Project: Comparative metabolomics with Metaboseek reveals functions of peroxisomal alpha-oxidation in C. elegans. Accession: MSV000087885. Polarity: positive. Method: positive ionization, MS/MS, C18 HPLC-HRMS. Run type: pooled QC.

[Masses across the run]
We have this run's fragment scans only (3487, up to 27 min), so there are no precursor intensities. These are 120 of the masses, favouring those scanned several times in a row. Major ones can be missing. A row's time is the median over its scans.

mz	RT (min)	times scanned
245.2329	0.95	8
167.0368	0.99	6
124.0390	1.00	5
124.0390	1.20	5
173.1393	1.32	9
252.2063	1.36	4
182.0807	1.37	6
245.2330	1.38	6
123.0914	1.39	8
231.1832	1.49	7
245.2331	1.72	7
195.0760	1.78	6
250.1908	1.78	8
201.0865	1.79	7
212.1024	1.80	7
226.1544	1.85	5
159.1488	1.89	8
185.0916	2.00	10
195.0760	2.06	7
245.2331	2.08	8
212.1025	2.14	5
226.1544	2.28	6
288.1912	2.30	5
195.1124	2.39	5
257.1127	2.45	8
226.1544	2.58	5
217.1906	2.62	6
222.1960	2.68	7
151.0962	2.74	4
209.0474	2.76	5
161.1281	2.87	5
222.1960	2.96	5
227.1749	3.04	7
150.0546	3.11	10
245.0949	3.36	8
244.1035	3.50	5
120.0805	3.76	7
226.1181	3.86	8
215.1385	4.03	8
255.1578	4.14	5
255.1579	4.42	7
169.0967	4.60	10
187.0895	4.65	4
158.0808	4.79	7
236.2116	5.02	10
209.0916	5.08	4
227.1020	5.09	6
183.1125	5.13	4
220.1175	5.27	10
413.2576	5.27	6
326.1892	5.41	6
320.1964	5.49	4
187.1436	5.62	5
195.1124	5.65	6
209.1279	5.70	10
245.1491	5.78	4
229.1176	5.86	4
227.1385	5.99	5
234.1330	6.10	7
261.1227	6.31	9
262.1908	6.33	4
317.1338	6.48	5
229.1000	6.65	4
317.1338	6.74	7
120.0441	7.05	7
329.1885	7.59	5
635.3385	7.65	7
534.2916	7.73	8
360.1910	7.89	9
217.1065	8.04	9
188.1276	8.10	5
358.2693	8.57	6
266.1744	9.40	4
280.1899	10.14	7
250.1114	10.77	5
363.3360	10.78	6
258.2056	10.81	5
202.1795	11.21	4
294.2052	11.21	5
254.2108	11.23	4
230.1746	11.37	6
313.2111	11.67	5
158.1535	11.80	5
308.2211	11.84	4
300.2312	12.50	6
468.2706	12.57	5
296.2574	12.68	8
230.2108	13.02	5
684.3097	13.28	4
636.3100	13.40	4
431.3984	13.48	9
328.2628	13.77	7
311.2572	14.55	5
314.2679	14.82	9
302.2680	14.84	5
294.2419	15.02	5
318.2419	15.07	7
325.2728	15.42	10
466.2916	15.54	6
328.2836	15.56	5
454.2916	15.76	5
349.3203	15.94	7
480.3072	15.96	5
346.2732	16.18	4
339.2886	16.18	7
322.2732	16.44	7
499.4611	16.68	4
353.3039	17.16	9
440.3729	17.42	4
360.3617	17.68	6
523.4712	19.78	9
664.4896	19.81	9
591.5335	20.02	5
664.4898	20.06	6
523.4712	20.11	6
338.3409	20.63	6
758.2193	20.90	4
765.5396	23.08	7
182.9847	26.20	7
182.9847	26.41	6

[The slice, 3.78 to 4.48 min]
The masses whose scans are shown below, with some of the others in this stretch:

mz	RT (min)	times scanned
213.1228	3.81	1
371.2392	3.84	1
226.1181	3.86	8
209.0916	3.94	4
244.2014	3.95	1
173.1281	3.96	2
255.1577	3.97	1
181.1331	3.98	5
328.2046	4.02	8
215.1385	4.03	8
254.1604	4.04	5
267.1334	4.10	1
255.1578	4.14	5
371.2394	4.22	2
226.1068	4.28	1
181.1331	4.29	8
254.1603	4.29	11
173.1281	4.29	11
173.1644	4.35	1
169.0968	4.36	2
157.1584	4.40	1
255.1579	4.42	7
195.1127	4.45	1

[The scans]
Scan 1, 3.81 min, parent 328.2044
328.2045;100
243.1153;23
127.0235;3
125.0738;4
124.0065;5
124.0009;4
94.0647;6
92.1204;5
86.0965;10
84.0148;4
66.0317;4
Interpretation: Low-mass fragments fit 94.0647 C6H8N+, 86.0965 C5H12N+. Possible markers: 86.0965 (leucine or isoleucine immonium). Formula candidates: C16H30N3O2S+ 0.10.

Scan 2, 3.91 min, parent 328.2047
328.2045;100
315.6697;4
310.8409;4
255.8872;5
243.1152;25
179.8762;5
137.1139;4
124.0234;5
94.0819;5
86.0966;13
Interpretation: Low-mass fragments fit 86.0966 C5H12N+. Possible markers: 86.0966 (leucine or isoleucine immonium). Formula candidates: C16H30N3O2S+ 0.15.

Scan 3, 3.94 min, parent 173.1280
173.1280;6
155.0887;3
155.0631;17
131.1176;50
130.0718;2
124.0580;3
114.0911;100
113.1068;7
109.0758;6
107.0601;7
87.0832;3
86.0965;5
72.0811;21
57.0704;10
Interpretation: Neutral losses: C2H2O to 131.1176. [M+H]+ of C8H16N2O2, probably N-(4-acetamidobutyl)acetamide, CC(=O)NCCCCNC(C)=O. Likely class: Carboxylic acids and derivatives.
Ranked candidates for C8H16N2O2 [M+H]+:
- N-(4-acetamidobutyl)acetamide, CC(=O)NCCCCNC(C)=O, p=0.76
- something else, p=0.24

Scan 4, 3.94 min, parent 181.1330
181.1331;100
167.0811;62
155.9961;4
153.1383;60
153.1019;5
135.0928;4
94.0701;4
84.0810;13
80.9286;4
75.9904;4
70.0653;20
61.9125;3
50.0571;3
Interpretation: Neutral losses: CO to 153.1383. Ion formula C10H17N2O+; adduct and structure open.

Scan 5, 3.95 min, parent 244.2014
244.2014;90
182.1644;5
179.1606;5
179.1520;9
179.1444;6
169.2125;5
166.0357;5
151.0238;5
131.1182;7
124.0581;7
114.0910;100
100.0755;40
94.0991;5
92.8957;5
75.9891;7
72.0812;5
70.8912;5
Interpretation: Best ion formula, uncertain: C12H26N3O2+.

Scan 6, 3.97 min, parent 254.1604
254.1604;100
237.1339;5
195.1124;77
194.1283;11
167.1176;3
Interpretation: Fragments: 237.1339 C11H17N4O2+, 195.1124 C10H15N2O2+, 194.1283 C10H16N3O+. [M+H]+ of C11H19N5O2; a weak lead is Verpacamide A, NC(N)=NCCCC1NC(=O)C2CCCN2C1=O or something close to it. Likely class: Carboxylic acids and derivatives.

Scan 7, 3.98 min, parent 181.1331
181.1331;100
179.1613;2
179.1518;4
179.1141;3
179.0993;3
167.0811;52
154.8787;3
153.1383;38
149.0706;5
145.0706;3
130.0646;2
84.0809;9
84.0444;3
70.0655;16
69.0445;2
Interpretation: Neutral losses: CO to 153.1383. Peaks explained: 153.1383 C9H17N2+, 84.0809 C5H10N+, 84.0444 C4H6NO+, 70.0655 C4H8N+. Ion formula C10H17N2O+; adduct and structure open.

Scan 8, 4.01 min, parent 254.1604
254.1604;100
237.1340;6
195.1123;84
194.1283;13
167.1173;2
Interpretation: Assigned product ions: 237.1340 C11H17N4O2+, 195.1123 C10H15N2O2+, 194.1283 C10H16N3O+. [M+H]+ of C11H19N5O2; a weak lead is Verpacamide A, NC(N)=NCCCC1NC(=O)C2CCCN2C1=O or something close to it. Likely class: Carboxylic acids and derivatives.

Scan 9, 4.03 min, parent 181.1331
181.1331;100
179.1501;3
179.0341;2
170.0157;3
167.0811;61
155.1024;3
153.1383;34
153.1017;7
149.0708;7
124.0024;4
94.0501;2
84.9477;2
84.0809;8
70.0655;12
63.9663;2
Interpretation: Neutral losses: CO to 153.1383, C2H4 to 153.1017. Fragments: 153.1383 C9H17N2+, 84.0809 C5H10N+, 70.0655 C4H8N+. Ion formula C10H17N2O+; adduct and structure open.

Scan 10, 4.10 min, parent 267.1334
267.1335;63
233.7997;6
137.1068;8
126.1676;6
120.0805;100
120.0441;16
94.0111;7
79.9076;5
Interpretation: Assigned product ions: 137.1068 C8H13N2+, 120.0805 C8H10N+, 120.0441 C7H6NO+. Best ion formula, uncertain: C13H19N2O4+. Likely class: Carboxylic acids and derivatives.
Ranked candidates for C13H18N2O4 [M+H]+:
- O=C(O)CCC(NCCCc1cccnc1)C(=O)O (in silico), p=0.17
- something else, p=0.83

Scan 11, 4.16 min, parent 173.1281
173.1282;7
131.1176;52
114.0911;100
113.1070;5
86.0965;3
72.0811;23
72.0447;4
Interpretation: C8H16N2O2, seen as [M+H]+. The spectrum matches N-(4-acetamidobutyl)acetamide, C(C)(=O)NCCCCNC(C)=O (MSI level 2). Compound class: Organic acids and derivatives / Carboxylic acids and derivatives.

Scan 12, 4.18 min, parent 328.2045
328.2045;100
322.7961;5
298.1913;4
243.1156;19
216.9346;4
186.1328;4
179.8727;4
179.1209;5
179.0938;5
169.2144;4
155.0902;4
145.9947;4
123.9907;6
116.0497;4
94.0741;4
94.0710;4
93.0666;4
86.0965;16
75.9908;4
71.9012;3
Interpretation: Low-mass fragments fit 116.0497 C8H6N+, 86.0965 C5H12N+. Possible markers: 86.0965 (leucine or isoleucine immonium).

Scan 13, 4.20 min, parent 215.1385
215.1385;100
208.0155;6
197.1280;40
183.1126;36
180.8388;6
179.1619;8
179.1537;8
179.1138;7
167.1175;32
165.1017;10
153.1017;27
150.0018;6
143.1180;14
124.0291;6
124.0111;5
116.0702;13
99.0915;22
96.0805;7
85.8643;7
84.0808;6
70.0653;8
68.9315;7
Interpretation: C10H19N2O3+; most likely C10H18N2O3 as [M+H]+. No structure assigned.

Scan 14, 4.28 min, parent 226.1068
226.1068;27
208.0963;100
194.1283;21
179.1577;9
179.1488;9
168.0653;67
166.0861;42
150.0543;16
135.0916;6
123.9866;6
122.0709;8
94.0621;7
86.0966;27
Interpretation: Fragment formulas: 208.0963 C11H14NO3+, 168.0653 C8H10NO3+, 166.0861 C9H12NO2+, 86.0966 C5H12N+. C11H16NO4+; most likely C11H15NO4 as [M+H]+. No structure assigned.

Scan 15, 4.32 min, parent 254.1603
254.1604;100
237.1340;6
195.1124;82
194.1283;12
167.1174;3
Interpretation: Ion formula C11H20N5O2+; adduct and structure open. Likely class: Carboxylic acids and derivatives.

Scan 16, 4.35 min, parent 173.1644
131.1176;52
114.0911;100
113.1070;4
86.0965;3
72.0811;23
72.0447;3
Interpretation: C9H21N2O+; most likely C9H20N2O as [M+H]+. No structure assigned. Likely class: Carboximidic acids and derivatives.
Ranked candidates for C9H20N2O [M+H]+:
- N-(5-aminopentyl)butanamide, CCCC(=O)NCCCCCN (in silico), p=0.10
- N-(5-aminopentyl)-2-methylpropanamide, CC(C)C(=O)NCCCCCN, p=0.09
- something else, p=0.81

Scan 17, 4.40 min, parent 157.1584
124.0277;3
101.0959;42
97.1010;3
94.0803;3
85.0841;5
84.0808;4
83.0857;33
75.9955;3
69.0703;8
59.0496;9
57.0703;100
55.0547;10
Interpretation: C10H21O+; most likely C10H20O as [M+H]+. No structure assigned.

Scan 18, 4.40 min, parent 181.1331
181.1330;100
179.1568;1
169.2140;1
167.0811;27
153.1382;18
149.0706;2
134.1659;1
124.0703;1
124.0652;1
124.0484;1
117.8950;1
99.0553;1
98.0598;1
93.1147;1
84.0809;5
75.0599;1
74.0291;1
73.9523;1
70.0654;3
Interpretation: Neutral losses: CO to 153.1382. Best ion formula, uncertain: C10H17N2O+. The call may need more than this one scan.

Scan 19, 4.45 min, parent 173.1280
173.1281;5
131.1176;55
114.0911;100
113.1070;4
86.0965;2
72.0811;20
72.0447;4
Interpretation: Fragments: 131.1176 C6H15N2O+, 114.0911 C6H12NO+, 113.1070 C6H13N2+, 72.0811 C4H10N+, 72.0447 C3H6NO+. C8H16N2O2, seen as [M+H]+. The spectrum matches N-(4-acetamidobutyl)acetamide, CC(=O)NCCCCNC(C)=O (MSI level 2). No standard was run, so an isomer is possible. (Organic acids and derivatives / Carboxylic acids and derivatives)

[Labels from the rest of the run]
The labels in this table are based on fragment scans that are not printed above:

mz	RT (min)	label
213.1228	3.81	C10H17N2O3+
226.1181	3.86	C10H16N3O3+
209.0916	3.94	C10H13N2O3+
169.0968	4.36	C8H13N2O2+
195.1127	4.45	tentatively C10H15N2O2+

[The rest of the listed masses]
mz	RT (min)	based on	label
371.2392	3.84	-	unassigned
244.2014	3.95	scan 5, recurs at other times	tentatively C12H26N3O2+ (perhaps background, or a peak's tail)
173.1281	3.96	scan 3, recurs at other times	likely N-(4-acetamidobutyl)acetamide, C8H16N2O2 [M+H]+ (perhaps background, or a peak's tail)
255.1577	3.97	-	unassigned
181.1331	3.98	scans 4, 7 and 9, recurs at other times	C10H17N2O+ (perhaps background, or a peak's tail)
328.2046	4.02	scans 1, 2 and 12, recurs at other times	unassigned (perhaps background, or a peak's tail)
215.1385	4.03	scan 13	probably C10H18N2O3 [M+H]+
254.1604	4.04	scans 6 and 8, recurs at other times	tentatively Verpacamide A or an isomer, C11H19N5O2 [M+H]+ (perhaps background, or a peak's tail)
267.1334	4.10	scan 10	tentatively C13H19N2O4+
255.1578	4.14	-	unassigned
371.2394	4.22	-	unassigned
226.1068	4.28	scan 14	probably C11H15NO4 [M+H]+
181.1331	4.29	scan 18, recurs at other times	tentatively C10H17N2O+ (perhaps background, or a peak's tail)
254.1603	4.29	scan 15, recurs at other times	C11H20N5O2+ (perhaps background, or a peak's tail)
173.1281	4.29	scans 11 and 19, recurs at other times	putatively N-(4-acetamidobutyl)acetamide, C8H16N2O2 [M+H]+ (perhaps background, or a peak's tail)
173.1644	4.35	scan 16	probably C9H20N2O [M+H]+
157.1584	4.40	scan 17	probably C10H20O [M+H]+
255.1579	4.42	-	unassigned